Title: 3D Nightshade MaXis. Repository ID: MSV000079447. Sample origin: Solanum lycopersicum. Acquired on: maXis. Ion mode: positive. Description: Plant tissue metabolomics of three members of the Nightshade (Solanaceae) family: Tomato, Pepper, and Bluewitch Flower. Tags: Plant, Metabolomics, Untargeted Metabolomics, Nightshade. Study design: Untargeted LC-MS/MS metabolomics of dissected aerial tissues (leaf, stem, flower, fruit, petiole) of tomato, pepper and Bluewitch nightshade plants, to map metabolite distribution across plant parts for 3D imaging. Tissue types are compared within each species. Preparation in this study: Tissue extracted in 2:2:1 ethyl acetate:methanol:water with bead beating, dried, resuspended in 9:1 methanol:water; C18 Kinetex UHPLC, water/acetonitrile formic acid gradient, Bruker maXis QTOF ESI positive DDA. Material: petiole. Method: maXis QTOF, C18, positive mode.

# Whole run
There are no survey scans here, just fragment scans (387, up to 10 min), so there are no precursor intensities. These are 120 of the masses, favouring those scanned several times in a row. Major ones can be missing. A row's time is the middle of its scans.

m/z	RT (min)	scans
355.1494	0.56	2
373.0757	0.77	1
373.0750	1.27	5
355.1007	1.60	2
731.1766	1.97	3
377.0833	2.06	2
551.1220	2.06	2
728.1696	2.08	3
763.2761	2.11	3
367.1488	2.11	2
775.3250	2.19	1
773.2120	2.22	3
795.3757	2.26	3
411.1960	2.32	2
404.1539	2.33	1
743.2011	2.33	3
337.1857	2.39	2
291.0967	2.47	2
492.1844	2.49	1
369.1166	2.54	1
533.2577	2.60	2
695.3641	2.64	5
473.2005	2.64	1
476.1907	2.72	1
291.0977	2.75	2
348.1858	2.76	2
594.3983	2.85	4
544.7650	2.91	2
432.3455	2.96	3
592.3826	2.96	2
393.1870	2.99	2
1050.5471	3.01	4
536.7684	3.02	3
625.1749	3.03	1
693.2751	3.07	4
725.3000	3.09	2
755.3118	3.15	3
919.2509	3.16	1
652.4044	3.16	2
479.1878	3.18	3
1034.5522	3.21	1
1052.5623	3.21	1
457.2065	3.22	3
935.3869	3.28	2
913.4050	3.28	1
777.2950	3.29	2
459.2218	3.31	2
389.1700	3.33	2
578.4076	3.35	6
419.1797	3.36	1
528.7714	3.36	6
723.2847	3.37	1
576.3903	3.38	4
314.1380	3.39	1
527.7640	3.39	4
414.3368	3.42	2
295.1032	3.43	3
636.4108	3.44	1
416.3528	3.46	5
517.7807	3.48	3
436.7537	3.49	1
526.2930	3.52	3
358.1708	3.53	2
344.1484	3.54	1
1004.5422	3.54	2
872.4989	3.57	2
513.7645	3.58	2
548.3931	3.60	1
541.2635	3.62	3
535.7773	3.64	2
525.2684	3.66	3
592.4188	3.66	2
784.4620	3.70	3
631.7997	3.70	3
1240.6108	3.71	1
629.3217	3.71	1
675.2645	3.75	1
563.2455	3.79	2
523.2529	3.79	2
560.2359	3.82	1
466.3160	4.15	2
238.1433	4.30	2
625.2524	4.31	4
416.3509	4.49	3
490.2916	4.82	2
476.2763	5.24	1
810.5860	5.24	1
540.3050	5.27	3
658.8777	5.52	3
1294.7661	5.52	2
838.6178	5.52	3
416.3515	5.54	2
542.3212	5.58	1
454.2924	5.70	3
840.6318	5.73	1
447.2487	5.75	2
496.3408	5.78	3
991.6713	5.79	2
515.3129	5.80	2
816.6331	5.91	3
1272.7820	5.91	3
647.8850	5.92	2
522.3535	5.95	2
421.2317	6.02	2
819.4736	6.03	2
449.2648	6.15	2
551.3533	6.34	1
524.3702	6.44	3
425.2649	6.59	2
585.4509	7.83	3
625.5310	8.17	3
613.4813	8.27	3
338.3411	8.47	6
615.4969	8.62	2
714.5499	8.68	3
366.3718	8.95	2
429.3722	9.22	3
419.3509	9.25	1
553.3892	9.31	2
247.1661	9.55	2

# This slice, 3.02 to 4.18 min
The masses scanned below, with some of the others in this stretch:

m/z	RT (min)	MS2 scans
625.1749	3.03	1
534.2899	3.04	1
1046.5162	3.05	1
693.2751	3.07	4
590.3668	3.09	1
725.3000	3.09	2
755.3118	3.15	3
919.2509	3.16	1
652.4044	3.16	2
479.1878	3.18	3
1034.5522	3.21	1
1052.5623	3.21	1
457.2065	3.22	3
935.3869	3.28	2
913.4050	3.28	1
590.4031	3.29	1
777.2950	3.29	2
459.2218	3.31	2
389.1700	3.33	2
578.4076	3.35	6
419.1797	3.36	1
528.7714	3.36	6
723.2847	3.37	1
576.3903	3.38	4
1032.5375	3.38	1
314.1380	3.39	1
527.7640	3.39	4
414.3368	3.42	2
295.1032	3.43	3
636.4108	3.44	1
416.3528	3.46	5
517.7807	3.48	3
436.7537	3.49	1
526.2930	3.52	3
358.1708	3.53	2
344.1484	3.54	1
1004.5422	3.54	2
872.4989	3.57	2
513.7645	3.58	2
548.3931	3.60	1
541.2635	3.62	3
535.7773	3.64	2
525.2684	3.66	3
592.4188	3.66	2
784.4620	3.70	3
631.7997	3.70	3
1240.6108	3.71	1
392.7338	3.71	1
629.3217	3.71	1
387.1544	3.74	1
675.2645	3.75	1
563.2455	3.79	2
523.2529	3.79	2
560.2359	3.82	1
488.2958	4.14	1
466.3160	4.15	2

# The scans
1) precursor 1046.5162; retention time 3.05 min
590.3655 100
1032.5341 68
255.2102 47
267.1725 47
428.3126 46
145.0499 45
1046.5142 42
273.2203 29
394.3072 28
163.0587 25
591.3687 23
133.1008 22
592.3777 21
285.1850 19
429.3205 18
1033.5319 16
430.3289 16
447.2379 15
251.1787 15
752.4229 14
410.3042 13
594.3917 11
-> Ion C50H80NO22+, likely [M+H]+ of C50H79NO22; structure open.
Fragment ions: 133.1008 = C10H13+; 145.0499 = C6H9O4+; 251.1787 = C19H23+; 255.2102 = C19H27+; 267.1725 = C19H23O+; 273.2203 = C19H29O+; 285.1850 = C19H25O2+; 394.3072 = C24H42O4+•; 410.3042 = C27H40NO2+; 429.3205 = C24H45O6+; 447.2379 = C25H35O7+; 594.3917 = C37H54O6+•; 1046.5142 = C50H80NO22+ precursor

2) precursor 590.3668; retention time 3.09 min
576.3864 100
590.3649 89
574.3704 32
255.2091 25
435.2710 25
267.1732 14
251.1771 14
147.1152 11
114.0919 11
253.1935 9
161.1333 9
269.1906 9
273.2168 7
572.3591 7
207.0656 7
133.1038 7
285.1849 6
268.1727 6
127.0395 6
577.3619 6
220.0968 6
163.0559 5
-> By mass alone: 161.1333 C12H17+, 127.0395 C6H7O3+, 114.0919 C6H12NO+.

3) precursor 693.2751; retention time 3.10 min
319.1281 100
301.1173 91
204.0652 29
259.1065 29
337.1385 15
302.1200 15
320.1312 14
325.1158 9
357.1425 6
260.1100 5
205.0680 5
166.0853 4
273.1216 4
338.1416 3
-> Tentative composition C35H41N4O11+. Class: Tetrapyrroles and derivatives.
Fragment ions: 166.0853 = C9H12NO2+; 204.0652 = C11H10NO3+; 259.1065 = C14H15N2O3+; 273.1216 = C15H17N2O3+; 301.1173 = C16H17N2O4+; 319.1281 = C16H19N2O5+; 337.1385 = C16H21N2O6+

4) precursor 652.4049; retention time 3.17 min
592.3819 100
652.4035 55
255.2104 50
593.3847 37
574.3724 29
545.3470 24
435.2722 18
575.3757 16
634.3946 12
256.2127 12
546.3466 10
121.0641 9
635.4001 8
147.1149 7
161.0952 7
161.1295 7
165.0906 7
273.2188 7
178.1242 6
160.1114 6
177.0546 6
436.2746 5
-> Ion C35H58NO10+, likely [M+H]+ of C35H57NO10; structure open.
Fragment ions: 121.0641 = C8H9O+; 160.1114 = C11H14N+; 161.0952 = C11H13O+; 165.0906 = C10H13O2+; 177.0546 = C10H9O3+; 255.2104 = C19H27+; 435.2722 = C25H39O6+; 545.3470 = C32H49O7+; 574.3724 = C33H52NO7+ (C2H6O3 lost); 575.3757 = C30H55O10+ (C5H3N lost); 592.3819 = C33H54NO8+ (C2H4O2 lost); 634.3946 = C35H56NO9+ (H2O lost); 652.4035 = C35H58NO10+ precursor
Ranked candidates for C35H57NO10 [M+H]+: CC(=O)OC1CC(CO)CNC12OC1CC3C4CCC5CC(OC6OC(CO)C(O)C(O)C6O)CCC5(C)C4CCC3(C)C1C2C (in silico), p=21%; other, p=79%

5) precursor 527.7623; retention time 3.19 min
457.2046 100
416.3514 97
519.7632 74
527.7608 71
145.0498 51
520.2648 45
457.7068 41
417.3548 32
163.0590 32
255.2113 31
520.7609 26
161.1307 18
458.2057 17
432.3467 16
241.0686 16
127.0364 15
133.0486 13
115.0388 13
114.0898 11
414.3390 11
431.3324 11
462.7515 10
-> By mass alone: 115.0388 C5H7O3+.

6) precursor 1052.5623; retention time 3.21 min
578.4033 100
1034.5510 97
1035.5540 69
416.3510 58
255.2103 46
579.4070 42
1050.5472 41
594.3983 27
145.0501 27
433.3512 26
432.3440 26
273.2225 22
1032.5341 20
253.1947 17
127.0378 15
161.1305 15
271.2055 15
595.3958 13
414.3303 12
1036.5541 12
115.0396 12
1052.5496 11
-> Composition C50H86NO22+; not identified further.
Fragment ions: 115.0396 = C5H7O3+; 127.0378 = C6H7O3+; 145.0501 = C6H9O4+; 253.1947 = C19H25+; 255.2103 = C19H27+; 271.2055 = C19H27O+; 273.2225 = C19H29O+; 414.3303 = C31H42+•; 416.3510 = C27H46NO2+; 433.3512 = C24H49O6+; 594.3983 = C33H56NO8+; 1034.5510 = C50H84NO21+ (H2O lost); 1035.5540 = C50H85NO21+•

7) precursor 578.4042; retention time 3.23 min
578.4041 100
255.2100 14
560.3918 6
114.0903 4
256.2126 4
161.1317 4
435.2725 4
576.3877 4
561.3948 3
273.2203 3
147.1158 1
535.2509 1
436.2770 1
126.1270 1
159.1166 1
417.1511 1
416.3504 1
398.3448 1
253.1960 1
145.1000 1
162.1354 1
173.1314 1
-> Tentatively CC1CCC2(NC1)OC1CC3C4CCC5CC(OC6OC(CO)C(O)C(O)C6O)CCC5(C)C4CCC3(C)C1C2C or a related isomer (C33H55NO7, [M+H]+).
Fragment ions: 114.0903 = C6H12NO+; 126.1270 = C8H16N+; 145.1000 = C11H13+; 147.1158 = C11H15+; 159.1166 = C12H15+; 161.1317 = C12H17+; 173.1314 = C13H17+; 253.1960 = C19H25+; 255.2100 = C19H27+; 273.2203 = C19H29O+; 416.3504 = C27H46NO2+; 435.2725 = C25H39O6+; 560.3918 = C33H54NO6+ (H2O lost); 578.4041 = C33H56NO7+ precursor

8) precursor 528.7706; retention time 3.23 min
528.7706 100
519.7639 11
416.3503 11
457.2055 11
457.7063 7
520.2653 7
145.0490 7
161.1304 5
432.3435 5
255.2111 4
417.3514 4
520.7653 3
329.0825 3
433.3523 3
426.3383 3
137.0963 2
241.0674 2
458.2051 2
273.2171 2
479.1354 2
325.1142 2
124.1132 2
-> By mass alone: 137.0963 C9H13O+.

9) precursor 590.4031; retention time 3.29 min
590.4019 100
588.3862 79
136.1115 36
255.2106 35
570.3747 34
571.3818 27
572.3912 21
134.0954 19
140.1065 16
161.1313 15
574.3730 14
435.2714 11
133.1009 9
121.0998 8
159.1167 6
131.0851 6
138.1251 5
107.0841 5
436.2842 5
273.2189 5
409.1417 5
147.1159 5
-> Candidate ion formulas, none certain: C32H57NNaO7+, score 0.26. Mass differences fit H2O to 572.3912. By mass alone: 159.1167 C12H15+, 136.1115 C9H14N+, 133.1009 C10H13+, 131.0851 C10H11+.

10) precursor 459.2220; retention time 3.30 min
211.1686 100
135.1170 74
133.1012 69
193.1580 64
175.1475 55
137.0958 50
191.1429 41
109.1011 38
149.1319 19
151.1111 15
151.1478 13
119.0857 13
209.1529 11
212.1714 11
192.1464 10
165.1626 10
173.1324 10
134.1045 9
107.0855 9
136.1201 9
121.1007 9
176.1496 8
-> Tentatively CC1=CC(=O)CC(C)(C)C1CCC(C)OC1OC(COC(=O)CC(=O)O)C(O)C(O)C1O or a related isomer (C22H34O10, [M+H]+).
Fragment ions: 107.0855 = C8H11+; 109.1011 = C8H13+; 119.0857 = C9H11+; 121.1007 = C9H13+; 133.1012 = C10H13+; 135.1170 = C10H15+; 137.0958 = C9H13O+; 149.1319 = C11H17+; 151.1111 = C10H15O+; 151.1478 = C11H19+; 165.1626 = C12H21+; 173.1324 = C13H17+; 175.1475 = C13H19+; 191.1429 = C13H19O+; 193.1580 = C13H21O+; 209.1529 = C13H21O2+; 211.1686 = C13H23O2+

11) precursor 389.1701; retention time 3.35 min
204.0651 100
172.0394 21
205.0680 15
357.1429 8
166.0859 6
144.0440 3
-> Ion C20H25N2O6+, likely [M+H]+ of C20H24N2O6; structure open.
Fragment ions: 166.0859 = C9H12NO2+; 172.0394 = C10H6NO2+; 204.0651 = C11H10NO3+; 357.1429 = C19H21N2O5+ (CH4O lost)

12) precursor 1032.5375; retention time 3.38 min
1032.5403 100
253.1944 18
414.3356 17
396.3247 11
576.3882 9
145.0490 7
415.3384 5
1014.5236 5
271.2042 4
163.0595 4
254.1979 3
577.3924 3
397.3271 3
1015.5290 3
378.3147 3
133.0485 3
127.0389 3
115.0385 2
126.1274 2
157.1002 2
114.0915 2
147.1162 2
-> [M+H]+ of C50H81NO21; probably Dehydrotomatine, CC1CCC2(NC1)OC1CC3C4CC=C5CC(OC6OC(CO)C(OC7OC(CO)C(O)C(OC8OCC(O)C(O)C8O)C7OC7OC(CO)C(O)C(O)C7O)C(O)C6O)CCC5(C)C4CCC3(C)C1C2C or a near isomer.
Fragment ions: 114.0915 = C6H12NO+; 115.0385 = C5H7O3+; 126.1274 = C8H16N+; 127.0389 = C6H7O3+; 133.0485 = C5H9O4+; 145.0490 = C6H9O4+; 147.1162 = C11H15+; 157.1002 = C12H13+; 163.0595 = C6H11O5+; 253.1944 = C19H25+; 271.2042 = C19H27O+; 378.3147 = C27H40N+; 396.3247 = C27H42NO+; 414.3356 = C27H44NO2+; 576.3882 = C33H54NO7+; 1014.5236 = C50H80NO20+ (H2O lost); 1015.5290 = C50H81NO20+•; 1032.5403 = C50H82NO21+ precursor
Ranked candidates for C50H81NO21 [M+H]+: Dehydrotomatine, CC1CCC2(NC1)OC1CC3C4CC=C5CC(OC6OC(CO)C(OC7OC(CO)C(O)C(OC8OCC(O)C(O)C8O)C7OC7OC(CO)C(O)C(O)C7O)C(O)C6O)CCC5(C)C4CCC3(C)C1C2C, p=44%; other, p=56%

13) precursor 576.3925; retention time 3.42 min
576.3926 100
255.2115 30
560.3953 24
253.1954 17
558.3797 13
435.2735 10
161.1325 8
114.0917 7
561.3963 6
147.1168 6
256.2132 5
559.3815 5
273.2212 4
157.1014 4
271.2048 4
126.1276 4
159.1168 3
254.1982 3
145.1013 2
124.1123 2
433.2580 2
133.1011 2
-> Tentatively 3beta-{O-glucopyranosyloxy}-22alphaN-spirosol-5-ene, CC1CCC2(NC1)OC1CC3C4CC=C5CC(OC6OC(CO)C(O)C(O)C6O)CCC5(C)C4CCC3(C)C1C2C or a related isomer (C33H53NO7, [M+H]+). Class: Steroids and steroid derivatives.
Fragment ions: 114.0917 = C6H12NO+; 124.1123 = C8H14N+; 126.1276 = C8H16N+; 133.1011 = C10H13+; 145.1013 = C11H13+; 147.1168 = C11H15+; 157.1014 = C12H13+; 159.1168 = C12H15+; 161.1325 = C12H17+; 253.1954 = C19H25+; 255.2115 = C19H27+; 271.2048 = C19H27O+; 273.2212 = C19H29O+; 433.2580 = C25H37O6+; 435.2735 = C25H39O6+; 558.3797 = C33H52NO6+ (H2O lost); 576.3926 = C33H54NO7+ precursor

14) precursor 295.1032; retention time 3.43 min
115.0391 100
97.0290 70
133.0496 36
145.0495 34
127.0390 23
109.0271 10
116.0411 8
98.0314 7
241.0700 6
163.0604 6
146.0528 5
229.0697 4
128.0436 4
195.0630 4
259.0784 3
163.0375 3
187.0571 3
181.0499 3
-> Ion C11H19O9+, likely [M+H]+ of C11H18O9; structure open.
Fragment ions: 97.0290 = C5H5O2+; 115.0391 = C5H7O3+; 127.0390 = C6H7O3+; 133.0496 = C5H9O4+; 145.0495 = C6H9O4+; 163.0604 = C6H11O5+; 229.0697 = C10H13O6+; 241.0700 = C11H13O6+ (3 H2O lost)
Ranked candidates for C11H20O10 [M+H-H2O]+: Vicianose, OC1COC(OCC2OC(O)C(O)C(O)C2O)C(O)C1O, p=12%; other, p=88%

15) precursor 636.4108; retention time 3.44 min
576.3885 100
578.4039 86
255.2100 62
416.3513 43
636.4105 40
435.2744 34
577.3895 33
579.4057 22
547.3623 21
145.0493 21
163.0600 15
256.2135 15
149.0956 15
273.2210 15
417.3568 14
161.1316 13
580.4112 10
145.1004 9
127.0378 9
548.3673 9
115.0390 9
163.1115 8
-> Ion C35H58NO9+, likely [M+H]+ of C35H57NO9; structure open.
Fragment ions: 115.0390 = C5H7O3+; 127.0378 = C6H7O3+; 145.0493 = C6H9O4+; 145.1004 = C11H13+; 149.0956 = C10H13O+; 161.1316 = C12H17+; 163.0600 = C6H11O5+; 163.1115 = C11H15O+; 255.2100 = C19H27+; 273.2210 = C19H29O+; 416.3513 = C27H46NO2+; 435.2744 = C25H39O6+; 547.3623 = C32H51O7+ (C3H7NO2 lost); 576.3885 = C33H54NO7+ (C2H4O2 lost); 578.4039 = C33H56NO7+ (C2H2O2 lost); 636.4105 = C35H58NO9+ precursor
Ranked candidates for C35H57NO9 [M+H]+: CC(=O)OC1CC(C)CNC12OC1CC3C4CCC5CC(OC6OC(CO)C(O)C(O)C6O)CCC5(C)C4CCC3(C)C1C2C (in silico), p=19%; other, p=81%

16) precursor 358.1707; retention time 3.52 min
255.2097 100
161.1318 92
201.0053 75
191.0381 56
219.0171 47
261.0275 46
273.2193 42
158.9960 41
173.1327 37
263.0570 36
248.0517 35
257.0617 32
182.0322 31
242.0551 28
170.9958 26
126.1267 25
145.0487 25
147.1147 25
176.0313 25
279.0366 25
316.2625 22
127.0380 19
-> By mass alone: 173.1327 C13H17+, 161.1318 C12H17+, 126.1267 C8H16N+.

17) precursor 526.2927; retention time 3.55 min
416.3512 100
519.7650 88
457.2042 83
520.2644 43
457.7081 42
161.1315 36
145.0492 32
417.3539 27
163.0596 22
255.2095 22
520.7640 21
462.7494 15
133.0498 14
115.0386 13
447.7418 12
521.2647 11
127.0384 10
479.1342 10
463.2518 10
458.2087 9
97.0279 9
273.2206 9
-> By mass alone: 115.0386 C5H7O3+.

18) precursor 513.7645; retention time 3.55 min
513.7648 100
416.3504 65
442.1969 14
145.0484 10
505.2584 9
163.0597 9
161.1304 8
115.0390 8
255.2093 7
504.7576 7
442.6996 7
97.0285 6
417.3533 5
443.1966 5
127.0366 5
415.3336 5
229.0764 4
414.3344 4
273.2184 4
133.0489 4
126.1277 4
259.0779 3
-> By mass alone: 126.1277 C8H16N+, 115.0390 C5H7O3+.

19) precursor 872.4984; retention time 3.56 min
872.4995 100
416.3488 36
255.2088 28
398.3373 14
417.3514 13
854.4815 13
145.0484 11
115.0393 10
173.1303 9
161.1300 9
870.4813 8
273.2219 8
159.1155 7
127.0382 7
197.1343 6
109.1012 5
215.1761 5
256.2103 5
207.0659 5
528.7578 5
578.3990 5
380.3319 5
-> Ion C44H74NO16+, likely [M+H]+ of C44H73NO16; structure open. Class: Steroids and steroid derivatives.
Fragment ions: 109.1012 = C8H13+; 115.0393 = C5H7O3+; 127.0382 = C6H7O3+; 145.0484 = C6H9O4+; 207.0659 = C11H11O4+; 255.2088 = C19H27+; 273.2219 = C19H29O+; 380.3319 = C27H42N+; 872.4995 = C44H74NO16+ precursor
Ranked candidates for C44H73NO16 [M+H]+: CC1CCC2(NC1)OC1CC3C4CCC5CC(OC6OC(CO)C(OC7OC(CO)C(O)C(O)C7OC7OCC(O)C(O)C7O)C(O)C6O)CCC5(C)C4CCC3(C)C1C2C, p=7%; CC1CCC2(NC1)OC1CC3C4CCC5CC(OC6OC(CO)C(O)C(OC7OCC(O)C(O)C7O)C6OC6OC(CO)C(O)C(O)C6O)CCC5(C)C4CCC3(C)C1C2C (in silico), p=3%; other, p=90%

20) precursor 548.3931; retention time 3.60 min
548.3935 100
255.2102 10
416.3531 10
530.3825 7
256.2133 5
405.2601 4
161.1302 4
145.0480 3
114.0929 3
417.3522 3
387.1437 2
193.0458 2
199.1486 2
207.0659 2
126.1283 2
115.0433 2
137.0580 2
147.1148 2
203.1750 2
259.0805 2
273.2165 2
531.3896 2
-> Ion C32H54NO6+, likely [M+H]+ of C32H53NO6; structure open. This scan alone may not settle the call.
Fragment ions: 126.1283 = C8H16N+; 199.1486 = C15H19+; 207.0659 = C11H11O4+; 255.2102 = C19H27+; 416.3531 = C27H46NO2+; 417.3522 = C31H45+; 530.3825 = C32H52NO5+ (H2O lost); 531.3896 = C32H53NO5+•; 548.3935 = C32H54NO6+ precursor
Ranked candidates for C32H53NO6 [M+H]+: CC1CCC2(NC1)OC1CC3C4CCC5CC(OC6OCC(O)C(O)C6O)CCC5(C)C4CCC3(C)C1C2C (in silico), p=15%; other, p=85%

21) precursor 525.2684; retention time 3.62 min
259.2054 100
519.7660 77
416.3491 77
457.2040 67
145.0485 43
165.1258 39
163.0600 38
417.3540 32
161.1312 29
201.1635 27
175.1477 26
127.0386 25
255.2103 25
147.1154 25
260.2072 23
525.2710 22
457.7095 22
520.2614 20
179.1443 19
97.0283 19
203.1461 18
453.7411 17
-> Mass differences fit C5H8 to 457.2040, C12H20O10 to 201.1635.

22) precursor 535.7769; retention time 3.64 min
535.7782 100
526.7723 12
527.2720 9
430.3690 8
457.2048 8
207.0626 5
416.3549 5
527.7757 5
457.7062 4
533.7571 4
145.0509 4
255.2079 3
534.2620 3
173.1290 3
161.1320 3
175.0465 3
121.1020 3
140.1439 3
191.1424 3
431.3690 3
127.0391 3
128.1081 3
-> By mass alone: 161.1320 C12H17+, 140.1439 C9H18N+, 121.1020 C9H13+.

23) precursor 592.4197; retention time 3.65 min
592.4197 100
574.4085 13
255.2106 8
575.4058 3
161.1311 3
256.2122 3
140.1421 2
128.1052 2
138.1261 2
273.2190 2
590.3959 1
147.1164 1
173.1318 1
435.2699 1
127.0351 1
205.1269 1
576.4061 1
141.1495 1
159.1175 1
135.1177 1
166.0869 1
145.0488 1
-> Ion C34H58NO7+, likely [M+H]+ of C34H57NO7; structure open. Class: Steroids and steroid derivatives. This scan alone may not settle the call.
Fragment ions: 135.1177 = C10H15+; 140.1421 = C9H18N+; 145.0488 = C6H9O4+; 147.1164 = C11H15+; 159.1175 = C12H15+; 166.0869 = C9H12NO2+; 173.1318 = C13H17+; 255.2106 = C19H27+; 574.4085 = C34H56NO6+ (H2O lost); 592.4197 = C34H58NO7+ precursor
Ranked candidates for C34H57NO7 [M+H]+: CC1CCC2(OC3CC4C5CCC6CC(OC7OC(CO)C(O)C(O)C7O)CCC6(C)C5CCC4(C)C3C2C)N(C)C1 (in silico), p=13%; CC1CCC(C(C)C2CCC3C4CC(=O)C5CC(OC6C(O)C(O)OC(CO)C6O)CCC5(C)C4CCC23C)N(C)C1, p=4%; other, p=83%

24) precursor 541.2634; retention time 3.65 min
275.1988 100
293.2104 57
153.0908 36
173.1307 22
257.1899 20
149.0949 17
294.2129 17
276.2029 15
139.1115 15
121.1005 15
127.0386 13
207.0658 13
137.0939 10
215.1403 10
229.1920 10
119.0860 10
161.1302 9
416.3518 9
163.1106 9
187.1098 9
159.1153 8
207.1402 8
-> Ion C27H41O11+, likely [M+H]+ of C27H40O11; structure open.
Fragment ions: 119.0860 = C9H11+; 121.1005 = C9H13+; 127.0386 = C6H7O3+; 139.1115 = C9H15O+; 149.0949 = C10H13O+; 153.0908 = C9H13O2+; 163.1106 = C11H15O+; 207.0658 = C11H11O4+; 257.1899 = C18H25O+; 275.1988 = C18H27O2+; 293.2104 = C18H29O3+

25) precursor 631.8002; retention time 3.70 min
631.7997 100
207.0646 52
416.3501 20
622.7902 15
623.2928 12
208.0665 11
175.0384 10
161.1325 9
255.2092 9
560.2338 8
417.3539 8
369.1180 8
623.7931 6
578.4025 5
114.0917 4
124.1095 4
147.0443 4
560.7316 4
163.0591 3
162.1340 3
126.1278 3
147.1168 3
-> By mass alone: 161.1325 C12H17+, 147.1168 C11H15+, 126.1278 C8H16N+, 114.0917 C6H12NO+.

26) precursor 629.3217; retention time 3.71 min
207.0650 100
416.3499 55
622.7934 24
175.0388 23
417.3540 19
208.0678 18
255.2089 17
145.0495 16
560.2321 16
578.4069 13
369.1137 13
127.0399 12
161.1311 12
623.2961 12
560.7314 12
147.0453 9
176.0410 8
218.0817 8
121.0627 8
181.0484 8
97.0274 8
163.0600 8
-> No annotation.

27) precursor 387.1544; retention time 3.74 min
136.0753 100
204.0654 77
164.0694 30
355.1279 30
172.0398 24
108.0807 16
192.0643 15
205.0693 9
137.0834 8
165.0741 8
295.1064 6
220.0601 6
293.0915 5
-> Candidate ion formulas, none certain: C20H23N2O6+, score 0.75. The first would be C20H22N2O6 as [M+H]+. Under C20H23N2O6+: assigned product ions: 355.1279 C19H19N2O5+, 295.1064 C17H15N2O3+, 293.0915 C17H13N2O3+, 220.0601 C11H10NO4+, 204.0654 C11H10NO3+, 192.0643 C10H10NO3+, 172.0398 C10H6NO2+, 164.0694 C9H10NO2+, 136.0753 C8H10NO+, 108.0807 C7H10N+. Mass differences fit CH4O to 355.1279.

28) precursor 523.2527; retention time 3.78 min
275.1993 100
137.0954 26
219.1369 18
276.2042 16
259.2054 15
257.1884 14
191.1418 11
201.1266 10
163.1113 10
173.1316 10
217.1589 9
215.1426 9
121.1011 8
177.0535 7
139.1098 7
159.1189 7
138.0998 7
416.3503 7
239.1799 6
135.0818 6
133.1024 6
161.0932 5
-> Tentative composition C27H39O10+.
Fragment ions: 121.1011 = C9H13+; 137.0954 = C9H13O+; 163.1113 = C11H15O+; 173.1316 = C13H17+; 177.0535 = C10H9O3+; 191.1418 = C13H19O+; 201.1266 = C14H17O+; 215.1426 = C15H19O+; 217.1589 = C15H21O+; 219.1369 = C14H19O2+; 239.1799 = C18H23+; 257.1884 = C18H25O+; 259.2054 = C18H27O+; 275.1993 = C18H27O2+
Ranked candidates for C27H38O10 [M+H]+: CC(C=CC1=C(C)C(=O)CCC1(C)C)=CC=CC(C)OC1OC(COC(=O)CC(=O)O)C(O)C(O)C1O (in silico), p=12%; other, p=88%

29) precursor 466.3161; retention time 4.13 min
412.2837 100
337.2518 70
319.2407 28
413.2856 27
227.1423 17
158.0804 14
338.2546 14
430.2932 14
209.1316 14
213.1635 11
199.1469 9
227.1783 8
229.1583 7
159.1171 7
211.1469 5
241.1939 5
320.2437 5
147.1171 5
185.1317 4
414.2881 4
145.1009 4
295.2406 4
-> [M+H]+ of glycocholic acid (C26H43NO6); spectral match. CC(CCC(=O)NCC(=O)O)C1CCC2C3C(O)CC4CC(O)CCC4(C)C3CC(O)C12C.
Fragment ions: 158.0804 = C7H12NO3+ from *C(C)CCC(=O)NCC(=O)O; 159.1171 = C12H15+; 185.1317 = C14H17+; 199.1469 = C15H19+; 209.1316 = C16H17+; 211.1469 = C16H19+; 213.1635 = C16H21+; 227.1423 = C16H19O+; 227.1783 = C17H23+; 229.1583 = C16H21O+; 241.1939 = C18H25+; 319.2407 = C24H31+; 337.2518 = C24H33O+; 412.2837 = C26H38NO3+ (3 H2O lost); 430.2932 = C26H40NO4+ (2 H2O lost)

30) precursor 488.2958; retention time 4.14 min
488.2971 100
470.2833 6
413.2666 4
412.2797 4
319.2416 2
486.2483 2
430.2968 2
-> Elutes with scan 29, and together they fit one molecule, C26H43NO6, as [M+H]+ there and [M+Na]+ here. Tentatively glycocholic acid, CC(CCC(=O)NCC(=O)O)C1CCC2C3C(O)CC4CC(O)CCC4(C)C3CC(O)C12C (C26H43NO6, [M+Na]+).
Fragment ions: 319.2416 = C24H31+; 412.2797 = C24H39NNaO3+ (C2H4O3 lost); 413.2666 = C24H38NaO4+ (C2H5NO2 lost); 430.2968 = C26H40NO4+; 488.2971 = C26H43NNaO6+ precursor
Ranked candidates for C26H43NO6 [M+Na]+: glycocholic acid, CC(CCC(=O)NCC(=O)O)C1CCC2C3C(O)CC4CC(O)CCC4(C)C3CC(O)C12C, p=53%; CC(CCC(=O)NCC(=O)O)C1CCC2C3CC(O)C4CC(O)CCC4(C)C3CC(O)C12C, p=4%; other, p=43%

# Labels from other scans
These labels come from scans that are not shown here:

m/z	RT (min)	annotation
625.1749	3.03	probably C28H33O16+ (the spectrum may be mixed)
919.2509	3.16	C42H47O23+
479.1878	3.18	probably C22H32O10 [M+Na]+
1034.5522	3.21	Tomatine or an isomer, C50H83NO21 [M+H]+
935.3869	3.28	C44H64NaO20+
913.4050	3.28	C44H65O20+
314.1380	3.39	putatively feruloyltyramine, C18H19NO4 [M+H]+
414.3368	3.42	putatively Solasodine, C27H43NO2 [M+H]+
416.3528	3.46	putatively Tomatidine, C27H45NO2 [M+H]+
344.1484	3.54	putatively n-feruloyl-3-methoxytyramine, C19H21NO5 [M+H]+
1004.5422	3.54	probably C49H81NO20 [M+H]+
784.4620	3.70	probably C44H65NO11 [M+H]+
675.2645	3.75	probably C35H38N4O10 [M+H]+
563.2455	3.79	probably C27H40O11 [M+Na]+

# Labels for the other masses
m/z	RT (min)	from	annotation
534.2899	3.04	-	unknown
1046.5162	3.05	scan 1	probably C50H79NO22 [M+H]+
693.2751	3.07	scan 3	tentatively C35H41N4O11+
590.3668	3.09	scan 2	unknown
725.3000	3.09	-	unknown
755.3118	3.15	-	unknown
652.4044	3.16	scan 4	probably C35H57NO10 [M+H]+
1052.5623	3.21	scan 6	C50H86NO22+
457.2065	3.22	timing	probably [M+H]+ of the molecule that gives 479.1878 (C22H32O10)
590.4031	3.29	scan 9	unknown
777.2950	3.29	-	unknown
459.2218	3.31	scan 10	tentatively CC1=CC(=O)CC(C)(C)C1CCC(C)OC1OC(COC(=O)CC(=O)O)C(O)C(O)C1O or an isomer, C22H34O10 [M+H]+
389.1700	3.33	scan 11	probably C20H24N2O6 [M+H]+
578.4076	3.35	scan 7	tentatively CC1CCC2(NC1)OC1CC3C4CCC5CC(OC6OC(CO)C(O)C(O)C6O)CCC5(C)C4CCC3(C)C1C2C or an isomer, C33H55NO7 [M+H]+
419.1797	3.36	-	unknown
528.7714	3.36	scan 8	unknown
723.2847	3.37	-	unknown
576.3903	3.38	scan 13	tentatively 3beta-{O-glucopyranosyloxy}-22alphaN-spirosol-5-ene or an isomer, C33H53NO7 [M+H]+
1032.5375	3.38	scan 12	likely Dehydrotomatine or an isomer, C50H81NO21 [M+H]+
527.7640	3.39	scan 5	unknown
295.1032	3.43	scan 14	probably C11H18O9 [M+H]+
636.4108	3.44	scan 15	probably C35H57NO9 [M+H]+
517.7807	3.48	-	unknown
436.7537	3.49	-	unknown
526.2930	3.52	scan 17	unknown
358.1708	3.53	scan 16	unknown
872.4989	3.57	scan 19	probably C44H73NO16 [M+H]+
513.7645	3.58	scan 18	unknown
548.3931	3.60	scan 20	probably C32H53NO6 [M+H]+
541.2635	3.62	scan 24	probably C27H40O11 [M+H]+
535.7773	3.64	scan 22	unknown
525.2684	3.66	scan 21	unknown
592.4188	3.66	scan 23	probably C34H57NO7 [M+H]+
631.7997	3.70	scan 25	unknown
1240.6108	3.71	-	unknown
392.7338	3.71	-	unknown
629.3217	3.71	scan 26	unknown
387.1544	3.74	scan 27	unknown
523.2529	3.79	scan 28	tentatively C27H39O10+
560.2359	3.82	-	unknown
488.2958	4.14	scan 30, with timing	probably [M+Na]+ of the molecule that gives 466.3160 (putatively glycocholic acid)
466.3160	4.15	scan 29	putatively glycocholic acid, C26H43NO6 [M+H]+

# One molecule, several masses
- At 3.18 min, 2 masses probably come from one molecule, C22H32O10: 479.1878 [M+Na]+ and 457.2065 [M+H]+.
- At 4.15 min, 2 masses probably come from one molecule, putatively glycocholic acid (C26H43NO6): 466.3160 [M+H]+ and 488.2958 [M+Na]+.